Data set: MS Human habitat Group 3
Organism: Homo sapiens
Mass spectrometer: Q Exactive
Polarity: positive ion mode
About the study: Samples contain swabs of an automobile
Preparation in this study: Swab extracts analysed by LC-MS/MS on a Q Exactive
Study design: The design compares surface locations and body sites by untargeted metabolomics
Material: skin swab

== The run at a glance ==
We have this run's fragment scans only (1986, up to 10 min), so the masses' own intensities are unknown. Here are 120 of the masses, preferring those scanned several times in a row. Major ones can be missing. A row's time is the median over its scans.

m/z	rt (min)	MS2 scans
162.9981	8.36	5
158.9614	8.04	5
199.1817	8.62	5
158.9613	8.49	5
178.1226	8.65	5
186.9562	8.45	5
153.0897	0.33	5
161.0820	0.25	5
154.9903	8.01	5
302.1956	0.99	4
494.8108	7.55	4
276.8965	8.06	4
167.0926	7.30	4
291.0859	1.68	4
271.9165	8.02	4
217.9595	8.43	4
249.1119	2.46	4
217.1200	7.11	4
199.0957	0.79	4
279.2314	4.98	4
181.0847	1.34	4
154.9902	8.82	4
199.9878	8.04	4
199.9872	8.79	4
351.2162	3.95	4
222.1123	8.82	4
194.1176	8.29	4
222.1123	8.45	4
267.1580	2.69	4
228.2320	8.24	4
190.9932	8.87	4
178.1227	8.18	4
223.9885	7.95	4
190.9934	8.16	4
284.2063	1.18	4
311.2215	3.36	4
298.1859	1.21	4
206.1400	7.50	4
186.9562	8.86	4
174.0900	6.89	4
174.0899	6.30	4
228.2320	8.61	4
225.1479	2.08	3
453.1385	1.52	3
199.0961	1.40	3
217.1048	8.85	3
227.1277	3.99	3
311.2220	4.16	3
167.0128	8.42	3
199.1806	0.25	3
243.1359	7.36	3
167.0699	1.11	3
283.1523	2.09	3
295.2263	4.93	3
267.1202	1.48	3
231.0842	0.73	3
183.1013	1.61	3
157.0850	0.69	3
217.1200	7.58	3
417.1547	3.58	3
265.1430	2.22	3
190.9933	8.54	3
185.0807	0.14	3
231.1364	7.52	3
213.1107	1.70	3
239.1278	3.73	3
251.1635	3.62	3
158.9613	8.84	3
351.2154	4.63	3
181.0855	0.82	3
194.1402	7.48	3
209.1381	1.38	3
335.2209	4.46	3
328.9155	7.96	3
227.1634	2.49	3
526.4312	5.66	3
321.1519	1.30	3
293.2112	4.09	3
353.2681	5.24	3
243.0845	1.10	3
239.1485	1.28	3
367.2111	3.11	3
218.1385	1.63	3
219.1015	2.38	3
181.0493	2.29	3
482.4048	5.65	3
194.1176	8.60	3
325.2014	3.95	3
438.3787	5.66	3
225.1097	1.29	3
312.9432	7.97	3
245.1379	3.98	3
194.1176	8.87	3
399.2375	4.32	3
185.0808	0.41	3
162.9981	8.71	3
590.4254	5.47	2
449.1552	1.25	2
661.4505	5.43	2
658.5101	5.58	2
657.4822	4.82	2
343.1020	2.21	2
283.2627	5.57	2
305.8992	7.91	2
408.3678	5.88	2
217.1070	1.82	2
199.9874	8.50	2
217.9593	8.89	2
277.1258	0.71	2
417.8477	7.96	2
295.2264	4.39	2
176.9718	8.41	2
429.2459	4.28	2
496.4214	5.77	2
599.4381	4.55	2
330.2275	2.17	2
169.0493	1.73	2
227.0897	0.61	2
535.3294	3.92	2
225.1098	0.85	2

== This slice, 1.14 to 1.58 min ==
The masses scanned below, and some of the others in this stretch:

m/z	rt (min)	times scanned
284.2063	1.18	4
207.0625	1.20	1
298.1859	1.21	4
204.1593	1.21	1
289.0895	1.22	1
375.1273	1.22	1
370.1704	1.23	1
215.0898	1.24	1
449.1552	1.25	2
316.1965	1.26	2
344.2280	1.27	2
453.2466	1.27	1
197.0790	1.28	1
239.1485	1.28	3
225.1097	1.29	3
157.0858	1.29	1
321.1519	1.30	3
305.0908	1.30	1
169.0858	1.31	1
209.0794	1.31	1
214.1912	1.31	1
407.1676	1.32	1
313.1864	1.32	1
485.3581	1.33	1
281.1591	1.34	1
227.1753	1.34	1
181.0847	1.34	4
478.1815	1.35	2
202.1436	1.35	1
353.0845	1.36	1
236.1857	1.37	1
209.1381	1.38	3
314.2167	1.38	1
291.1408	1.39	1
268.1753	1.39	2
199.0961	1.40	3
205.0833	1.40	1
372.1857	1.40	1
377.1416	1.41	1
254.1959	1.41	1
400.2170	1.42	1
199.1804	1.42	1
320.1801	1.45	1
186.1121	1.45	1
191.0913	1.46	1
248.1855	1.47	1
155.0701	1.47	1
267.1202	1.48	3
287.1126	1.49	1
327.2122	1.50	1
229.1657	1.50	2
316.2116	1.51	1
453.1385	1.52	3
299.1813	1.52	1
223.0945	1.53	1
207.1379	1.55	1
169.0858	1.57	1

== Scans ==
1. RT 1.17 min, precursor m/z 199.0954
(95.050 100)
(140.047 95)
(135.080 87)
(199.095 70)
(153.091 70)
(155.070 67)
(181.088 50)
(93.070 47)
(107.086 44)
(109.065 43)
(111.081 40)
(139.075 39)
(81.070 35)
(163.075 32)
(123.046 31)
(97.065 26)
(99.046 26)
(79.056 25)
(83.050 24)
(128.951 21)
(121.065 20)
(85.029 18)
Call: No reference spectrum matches. Formula: undetermined. Losses from the precursor: 2 H2O to 163.075, CH2O2 to 153.091, C2H4O2 to 139.075, CH2O2 + H2O to 135.080. Low-mass fragments fit 121.065 C8H9O+, 111.081 C7H11O+, 109.065 C7H9O+, 107.086 C8H11+, 97.065 C6H9O+, 95.050 C6H7O+, 93.070 C7H9+, 85.029 C4H5O2+, 83.050 C5H7O+, 81.070 C6H9+.

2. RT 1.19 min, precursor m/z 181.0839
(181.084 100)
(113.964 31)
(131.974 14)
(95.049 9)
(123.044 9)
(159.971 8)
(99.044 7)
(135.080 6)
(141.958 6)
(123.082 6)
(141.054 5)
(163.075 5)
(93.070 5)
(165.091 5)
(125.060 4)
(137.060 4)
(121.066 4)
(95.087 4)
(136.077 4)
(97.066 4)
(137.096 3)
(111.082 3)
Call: Best ion formula, uncertain: C8H14NaO3+. This spectrum alone may not be enough to confirm it.

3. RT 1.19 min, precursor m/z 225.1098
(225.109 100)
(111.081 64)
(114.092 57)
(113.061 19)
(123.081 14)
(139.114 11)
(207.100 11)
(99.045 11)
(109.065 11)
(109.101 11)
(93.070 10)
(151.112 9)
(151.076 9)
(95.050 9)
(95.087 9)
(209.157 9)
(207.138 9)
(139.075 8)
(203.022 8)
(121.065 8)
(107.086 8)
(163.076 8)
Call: Best ion formula, uncertain: C10H18NaO4+. (p = 0.85).
Ranked candidates for C10H18O4 [M+Na]+:
  Sebacic acid, O=C(O)CCCCCCCCC(=O)O, p=0.12
  something else, p=0.88
Annotated peaks:
  93.070: C7H9+
  95.050: C6H7O+
  107.086: C8H11+
  109.065: C7H9O+
  109.101: C8H13+
  111.081: C7H11O+
  121.065: C8H9O+
  123.081: C8H11O+
  139.075: C8H11O2+
  151.076: C9H11O2+
  151.112: C10H15O+
  207.100: C10H16NaO3+
  225.109: precursor

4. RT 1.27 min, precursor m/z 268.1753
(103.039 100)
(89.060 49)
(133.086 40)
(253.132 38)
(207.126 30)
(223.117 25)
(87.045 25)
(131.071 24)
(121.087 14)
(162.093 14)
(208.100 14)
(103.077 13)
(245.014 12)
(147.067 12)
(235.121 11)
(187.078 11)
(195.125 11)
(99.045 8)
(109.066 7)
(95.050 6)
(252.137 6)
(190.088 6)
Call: C11H26NO6+; most likely C11H22O6 as [M+NH4]+. No structure assigned. (p = 0.77).
Annotated peaks:
  87.045: C4H7O2+
  89.060: C4H9O2+
  95.050: C6H7O+
  99.045: C5H7O2+
  103.039: C4H7O3+
  109.066: C7H9O+
  131.071: C6H11O3+
  195.125: C11H17NO2+•
  223.117: C9H19O6+

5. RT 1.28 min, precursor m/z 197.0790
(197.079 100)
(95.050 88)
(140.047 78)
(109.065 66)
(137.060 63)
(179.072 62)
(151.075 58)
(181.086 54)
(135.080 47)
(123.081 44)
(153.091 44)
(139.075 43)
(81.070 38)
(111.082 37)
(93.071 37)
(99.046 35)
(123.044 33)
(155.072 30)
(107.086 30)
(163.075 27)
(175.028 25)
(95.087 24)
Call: Best ion formula, uncertain: C8H14NaO4+. This spectrum alone may not be enough to confirm it.

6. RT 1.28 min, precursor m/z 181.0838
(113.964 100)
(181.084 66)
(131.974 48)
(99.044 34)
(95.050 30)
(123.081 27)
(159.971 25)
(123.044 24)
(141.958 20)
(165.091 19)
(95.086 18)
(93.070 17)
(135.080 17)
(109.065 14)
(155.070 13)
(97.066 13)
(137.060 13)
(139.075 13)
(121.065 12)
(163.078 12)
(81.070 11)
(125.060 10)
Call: Best ion formula, uncertain: C8H14NaO3+. This spectrum alone may not be enough to confirm it.

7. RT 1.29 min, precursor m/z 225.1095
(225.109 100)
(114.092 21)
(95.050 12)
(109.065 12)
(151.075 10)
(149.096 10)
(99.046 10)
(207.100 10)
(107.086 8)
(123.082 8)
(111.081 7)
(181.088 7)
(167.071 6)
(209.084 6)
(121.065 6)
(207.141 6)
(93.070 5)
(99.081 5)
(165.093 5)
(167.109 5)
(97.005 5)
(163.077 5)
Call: Best ion formula, uncertain: C10H18NaO4+. A better scan would help confirm this.

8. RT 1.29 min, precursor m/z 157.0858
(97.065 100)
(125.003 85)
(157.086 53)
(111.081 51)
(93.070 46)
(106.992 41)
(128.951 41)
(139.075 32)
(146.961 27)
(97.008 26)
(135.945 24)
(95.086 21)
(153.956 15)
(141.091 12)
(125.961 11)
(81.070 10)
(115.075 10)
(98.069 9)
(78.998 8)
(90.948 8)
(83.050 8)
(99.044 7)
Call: C8H13O3+; most likely C8H12O3 as [M+H]+. No structure assigned.

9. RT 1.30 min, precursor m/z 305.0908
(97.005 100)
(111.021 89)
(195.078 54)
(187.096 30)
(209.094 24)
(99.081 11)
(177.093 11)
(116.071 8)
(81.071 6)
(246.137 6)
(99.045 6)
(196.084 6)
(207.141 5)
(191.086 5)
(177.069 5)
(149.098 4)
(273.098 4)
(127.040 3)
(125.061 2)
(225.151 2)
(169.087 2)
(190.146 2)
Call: Best ion formula, uncertain: C9H23O7P2+. (p = 0.65).
Annotated peaks:
  97.005: CH6O3P+
  99.081: C6H11O+
  111.021: C2H8O3P+
  187.096: C9H15O4+
  195.078: C7H16O4P+
  209.094: C8H18O4P+

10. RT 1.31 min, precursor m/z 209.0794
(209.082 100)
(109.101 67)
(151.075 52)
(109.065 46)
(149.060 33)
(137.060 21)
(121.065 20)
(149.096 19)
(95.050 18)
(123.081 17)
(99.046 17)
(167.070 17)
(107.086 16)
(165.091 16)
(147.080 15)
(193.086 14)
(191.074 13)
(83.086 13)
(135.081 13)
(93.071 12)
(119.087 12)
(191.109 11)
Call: Best ion formula, uncertain: C11H13O4+. A better scan would help confirm this. (p = 0.73).
Annotated peaks:
  95.050: C6H7O+
  107.086: C8H11+
  109.065: C7H9O+
  109.101: C8H13+
  121.065: C8H9O+
  123.081: C8H11O+
  135.081: C9H11O+
  137.060: C8H9O2+
  147.080: C10H11O+
  149.060: C9H9O2+
  151.075: C9H11O2+
  165.091: C10H13O2+
  167.070: C9H11O3+
  209.082: precursor

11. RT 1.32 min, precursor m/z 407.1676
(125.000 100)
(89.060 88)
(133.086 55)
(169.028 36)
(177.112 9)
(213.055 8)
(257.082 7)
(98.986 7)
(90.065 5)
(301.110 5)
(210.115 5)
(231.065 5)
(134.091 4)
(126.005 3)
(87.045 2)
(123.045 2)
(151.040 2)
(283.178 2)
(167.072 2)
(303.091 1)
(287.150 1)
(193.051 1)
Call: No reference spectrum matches. Formula: undetermined. Low-mass fragments fit 89.060 C4H9O2+. Often a marker: 89.060 (polyethylene glycol unit); isomers are possible.

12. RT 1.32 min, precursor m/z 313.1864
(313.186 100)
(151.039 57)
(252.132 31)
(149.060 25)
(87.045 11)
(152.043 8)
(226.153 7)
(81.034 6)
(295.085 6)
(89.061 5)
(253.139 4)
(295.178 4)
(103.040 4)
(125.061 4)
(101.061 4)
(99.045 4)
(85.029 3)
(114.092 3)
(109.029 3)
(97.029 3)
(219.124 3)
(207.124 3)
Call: C13H29O8+; most likely C13H28O8 as [M+H]+. No structure assigned. (p = 0.88). Class: Glycerolipids. A better scan would help confirm this.
Annotated peaks:
  81.034: C5H5O+
  85.029: C4H5O2+
  87.045: C4H7O2+
  97.029: C5H5O2+
  149.060: C9H9O2+
  151.039: C8H7O3+
  219.124: C10H19O5+
  313.186: precursor

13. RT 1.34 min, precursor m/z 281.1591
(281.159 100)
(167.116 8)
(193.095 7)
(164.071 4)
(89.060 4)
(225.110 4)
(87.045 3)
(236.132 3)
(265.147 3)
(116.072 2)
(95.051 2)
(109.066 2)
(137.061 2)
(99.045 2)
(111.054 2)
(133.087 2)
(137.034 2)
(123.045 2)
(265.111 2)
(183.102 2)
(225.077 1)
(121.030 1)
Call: Best ion formula, uncertain: C12H25O7+. This ion alone may not settle the call.

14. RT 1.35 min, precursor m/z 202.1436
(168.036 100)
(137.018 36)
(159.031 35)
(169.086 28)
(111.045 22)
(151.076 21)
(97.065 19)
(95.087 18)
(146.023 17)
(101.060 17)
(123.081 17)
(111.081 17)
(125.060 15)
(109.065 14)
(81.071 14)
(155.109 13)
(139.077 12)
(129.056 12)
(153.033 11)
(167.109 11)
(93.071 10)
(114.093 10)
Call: C10H20NO3+; most likely C10H16O3 as [M+NH4]+. No structure assigned. Some main peaks are unassigned, so the spectrum may be mixed.

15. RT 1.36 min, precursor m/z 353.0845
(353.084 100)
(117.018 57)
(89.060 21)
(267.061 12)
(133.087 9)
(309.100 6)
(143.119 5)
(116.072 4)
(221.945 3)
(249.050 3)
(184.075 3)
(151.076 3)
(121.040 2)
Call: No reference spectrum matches. Formula: undetermined. Low-mass fragments fit 151.076 C9H11O2+, 89.060 C4H9O2+. Often a marker: 89.060 (polyethylene glycol unit); isomers are possible.

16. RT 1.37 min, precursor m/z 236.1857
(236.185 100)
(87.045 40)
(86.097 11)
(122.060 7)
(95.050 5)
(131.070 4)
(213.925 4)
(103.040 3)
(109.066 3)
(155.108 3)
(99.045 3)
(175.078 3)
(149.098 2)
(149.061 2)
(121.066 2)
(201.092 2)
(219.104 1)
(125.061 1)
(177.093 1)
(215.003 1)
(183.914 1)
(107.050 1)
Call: Best ion formula, uncertain: C11H26NO4+. A better scan would help confirm this. (p = 0.83).
Annotated peaks:
  86.097: C5H12N+
  87.045: C4H7O2+
  95.050: C6H7O+
  236.185: precursor

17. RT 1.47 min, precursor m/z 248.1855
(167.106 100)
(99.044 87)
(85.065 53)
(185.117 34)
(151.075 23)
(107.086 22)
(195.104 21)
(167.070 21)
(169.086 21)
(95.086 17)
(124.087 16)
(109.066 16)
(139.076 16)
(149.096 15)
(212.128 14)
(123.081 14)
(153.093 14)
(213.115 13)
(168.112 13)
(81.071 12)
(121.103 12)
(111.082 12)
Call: C12H26NO4+; most likely C12H22O4 as [M+NH4]+. No structure assigned. (p = 0.83).
Annotated peaks:
  85.065: C5H9O+
  95.086: C7H11+
  99.044: C5H7O2+
  107.086: C8H11+
  123.081: C8H11O+
  149.096: C10H13O+
  167.106: C10H15O2+
  185.117: C10H17O3+

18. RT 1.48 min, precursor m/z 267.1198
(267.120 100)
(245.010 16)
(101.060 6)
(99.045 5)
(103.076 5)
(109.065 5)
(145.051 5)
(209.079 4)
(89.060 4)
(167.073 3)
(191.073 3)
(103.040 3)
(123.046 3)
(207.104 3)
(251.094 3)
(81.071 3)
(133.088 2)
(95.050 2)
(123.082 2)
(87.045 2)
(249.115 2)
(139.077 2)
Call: Best ion formula, uncertain: C12H20NaO5+. A better scan would help confirm this.

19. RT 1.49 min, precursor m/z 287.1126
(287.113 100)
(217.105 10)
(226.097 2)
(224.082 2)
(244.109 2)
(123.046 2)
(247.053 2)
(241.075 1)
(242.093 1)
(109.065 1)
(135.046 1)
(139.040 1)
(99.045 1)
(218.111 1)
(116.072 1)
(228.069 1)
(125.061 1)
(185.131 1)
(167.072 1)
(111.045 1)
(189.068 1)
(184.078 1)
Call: Best ion formula, uncertain: C13H19O7+. A better scan would help confirm this.

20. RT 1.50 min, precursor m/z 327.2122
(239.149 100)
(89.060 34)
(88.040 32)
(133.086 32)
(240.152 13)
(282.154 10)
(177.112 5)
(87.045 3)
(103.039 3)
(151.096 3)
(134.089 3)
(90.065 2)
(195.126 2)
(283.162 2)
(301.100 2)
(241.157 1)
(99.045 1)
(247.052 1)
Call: C13H31N2O7+; most likely C13H27NO7 as [M+NH4]+. No structure assigned. (p = 0.81).
Annotated peaks:
  88.040: C3H6NO2+
  89.060: C4H9O2+
  177.112: C8H17O4+
  239.149: C10H23O6+
  282.154: C11H24NO7+

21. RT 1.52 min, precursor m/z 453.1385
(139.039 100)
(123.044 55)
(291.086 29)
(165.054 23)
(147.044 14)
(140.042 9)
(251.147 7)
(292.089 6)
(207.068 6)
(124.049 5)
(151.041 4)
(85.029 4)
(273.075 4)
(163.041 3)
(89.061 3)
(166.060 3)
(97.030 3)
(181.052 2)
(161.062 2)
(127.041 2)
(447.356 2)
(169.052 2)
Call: Tentatively Catechin 7-O-glucopyranoside, OCC1OC(Oc2cc(O)c3c(c2)OC(c2ccc(O)c(O)c2)C(O)C3)C(O)C(O)C1O or a related isomer (C21H24O11, [M+H]+). (p = 0.50). Class: Flavonoids.
Annotated peaks:
  85.029: C4H5O2+
  123.044: C7H7O2+
  139.039: C7H7O3+
  147.044: C9H7O2+
  165.054: C9H9O3+
  273.075: C15H13O5+
  291.086: C15H15O6+

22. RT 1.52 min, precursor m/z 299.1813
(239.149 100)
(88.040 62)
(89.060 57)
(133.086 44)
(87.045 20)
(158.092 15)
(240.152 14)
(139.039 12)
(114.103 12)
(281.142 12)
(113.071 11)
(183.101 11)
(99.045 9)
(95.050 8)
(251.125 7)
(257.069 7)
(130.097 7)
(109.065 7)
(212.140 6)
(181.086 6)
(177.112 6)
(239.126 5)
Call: [M+NH4]+ of C11H23NO7, probably NC(=O)OCCOCCOCCOCCOCCO. (p = 0.70).
Ranked candidates for C11H23NO7 [M+NH4]+:
  NC(=O)OCCOCCOCCOCCOCCO, p=0.70
  something else, p=0.30
Annotated peaks:
  87.045: C4H7O2+
  88.040: C3H6NO2+
  89.060: C4H9O2+ from *CCOCCO
  95.050: C6H7O+
  99.045: C5H7O2+
  109.065: C7H9O+
  113.071: C5H9N2O+
  139.039: C7H7O3+
  177.112: C8H17O4+ from *CCOCCOCCOCCO
  181.086: C10H13O3+
  183.101: C10H15O3+
  239.149: C10H23O6+ from *OCCOCCOCCOCCOCCO
  251.125: C9H19N2O6+

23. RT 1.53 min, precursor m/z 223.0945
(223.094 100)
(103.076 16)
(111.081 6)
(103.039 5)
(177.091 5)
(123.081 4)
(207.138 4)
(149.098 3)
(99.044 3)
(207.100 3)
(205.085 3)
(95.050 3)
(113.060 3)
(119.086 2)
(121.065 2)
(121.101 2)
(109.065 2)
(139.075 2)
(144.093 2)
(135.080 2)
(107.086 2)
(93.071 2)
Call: C10H16NaO4+; most likely C10H16O4 as [M+Na]+. No structure assigned. A better scan would help confirm this. (p = 0.85).
Annotated peaks:
  95.050: C6H7O+
  99.044: C5H7O2+
  103.039: C4H7O3+
  103.076: C5H11O2+
  107.086: C8H11+
  109.065: C7H9O+
  111.081: C7H11O+
  113.060: C6H9O2+
  119.086: C9H11+
  121.065: C8H9O+
  121.101: C9H13+
  123.081: C8H11O+
  135.080: C9H11O+
  139.075: C8H11O2+
  205.085: C10H14NaO3+
  223.094: precursor

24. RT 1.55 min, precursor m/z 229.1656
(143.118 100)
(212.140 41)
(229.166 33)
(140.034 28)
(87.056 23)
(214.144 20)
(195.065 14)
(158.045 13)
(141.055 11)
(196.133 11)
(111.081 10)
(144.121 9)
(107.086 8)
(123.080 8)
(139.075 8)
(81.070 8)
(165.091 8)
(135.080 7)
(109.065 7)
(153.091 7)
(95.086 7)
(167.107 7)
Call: C10H21N4O2+; most likely C10H20N4O2 as [M+H]+. No structure assigned. A better scan would help confirm this. (p = 0.75).
Ranked candidates for C10H20N4O2 [M+H]+:
  NCCCCCCNC(=O)N1CCNC1=O (in silico), p=0.15
  O=C1NCCCCCCNC(=O)NCCN1 (in silico), p=0.04
  something else, p=0.81
Annotated peaks:
  81.070: C6H9+
  87.056: C3H7N2O+
  95.086: C7H11+
  107.086: C8H11+
  109.065: C7H9O+
  111.081: C7H11O+
  123.080: C8H11O+
  139.075: C8H11O2+
  143.118: C7H15N2O+
  212.140: C10H18N3O2+
  229.166: precursor

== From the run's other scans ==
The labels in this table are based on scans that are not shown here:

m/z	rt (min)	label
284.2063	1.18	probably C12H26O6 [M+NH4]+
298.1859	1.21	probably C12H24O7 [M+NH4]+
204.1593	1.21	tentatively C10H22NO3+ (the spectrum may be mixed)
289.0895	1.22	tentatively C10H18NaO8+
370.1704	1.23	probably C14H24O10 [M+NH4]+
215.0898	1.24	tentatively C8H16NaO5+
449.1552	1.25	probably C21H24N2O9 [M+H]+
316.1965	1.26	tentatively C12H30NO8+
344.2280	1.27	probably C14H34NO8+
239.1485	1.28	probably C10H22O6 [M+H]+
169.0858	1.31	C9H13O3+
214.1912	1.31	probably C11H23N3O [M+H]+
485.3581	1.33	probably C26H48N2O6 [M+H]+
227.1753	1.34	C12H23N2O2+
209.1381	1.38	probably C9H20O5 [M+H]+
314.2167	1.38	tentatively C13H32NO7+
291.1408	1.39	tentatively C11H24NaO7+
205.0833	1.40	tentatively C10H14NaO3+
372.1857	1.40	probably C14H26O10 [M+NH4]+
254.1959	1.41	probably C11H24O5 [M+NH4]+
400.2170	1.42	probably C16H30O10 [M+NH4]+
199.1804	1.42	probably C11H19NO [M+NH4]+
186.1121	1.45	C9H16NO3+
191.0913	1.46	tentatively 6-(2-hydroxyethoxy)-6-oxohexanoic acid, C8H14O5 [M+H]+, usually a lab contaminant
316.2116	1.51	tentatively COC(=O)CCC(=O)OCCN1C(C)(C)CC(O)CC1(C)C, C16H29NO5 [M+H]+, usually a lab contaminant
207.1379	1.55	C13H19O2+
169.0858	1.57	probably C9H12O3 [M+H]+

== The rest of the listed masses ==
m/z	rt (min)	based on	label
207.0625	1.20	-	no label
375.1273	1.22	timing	probably [M+Na]+ of the molecule that gives 370.1704 (C14H24O10)
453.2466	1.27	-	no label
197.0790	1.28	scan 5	tentatively C8H14NaO4+
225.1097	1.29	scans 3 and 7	tentatively C10H18NaO4+
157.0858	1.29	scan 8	probably C8H12O3 [M+H]+
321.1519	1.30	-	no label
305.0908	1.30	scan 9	tentatively C9H23O7P2+
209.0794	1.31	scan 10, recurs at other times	tentatively C11H13O4+ (perhaps background, or a peak's tail)
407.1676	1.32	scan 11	no label
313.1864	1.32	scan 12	probably C13H28O8 [M+H]+
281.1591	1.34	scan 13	tentatively C12H25O7+
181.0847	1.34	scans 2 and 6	tentatively C8H14NaO3+
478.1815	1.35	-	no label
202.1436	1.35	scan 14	probably C10H16O3 [M+NH4]+ (the spectrum may be mixed)
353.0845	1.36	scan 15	no label
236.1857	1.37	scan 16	tentatively C11H26NO4+
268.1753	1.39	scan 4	probably C11H22O6 [M+NH4]+
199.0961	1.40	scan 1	no label
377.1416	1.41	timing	probably [M+Na]+ of the molecule that gives 372.1857 (C14H26O10)
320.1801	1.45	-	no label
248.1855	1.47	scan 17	probably C12H22O4 [M+NH4]+
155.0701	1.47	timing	probably [M+H-2H2O]+ of the molecule that gives 191.0913 (tentatively 6-(2-hydroxyethoxy)-6-oxohexanoic acid), usually a lab contaminant
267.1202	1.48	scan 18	tentatively C12H20NaO5+
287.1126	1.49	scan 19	tentatively C13H19O7+
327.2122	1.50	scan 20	probably C13H27NO7 [M+NH4]+
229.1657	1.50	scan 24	probably C10H20N4O2 [M+H]+
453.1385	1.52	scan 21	tentatively Catechin 7-O-glucopyranoside or an isomer, C21H24O11 [M+H]+
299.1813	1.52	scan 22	likely NC(=O)OCCOCCOCCOCCOCCO, C11H23NO7 [M+NH4]+, usually a lab contaminant
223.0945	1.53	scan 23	probably C10H16O4 [M+Na]+

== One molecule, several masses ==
- At 1.23 min, 2 masses probably come from one molecule, C14H24O10: 370.1704 [M+NH4]+ and 375.1273 [M+Na]+.
- At 1.40 min, 2 masses probably come from one molecule, C14H26O10: 372.1857 [M+NH4]+ and 377.1416 [M+Na]+.
- At 1.46 min, 2 masses probably come from one molecule, tentatively 6-(2-hydroxyethoxy)-6-oxohexanoic acid (C8H14O5), usually a lab contaminant: 191.0913 [M+H]+ and 155.0701 [M+H-2H2O]+.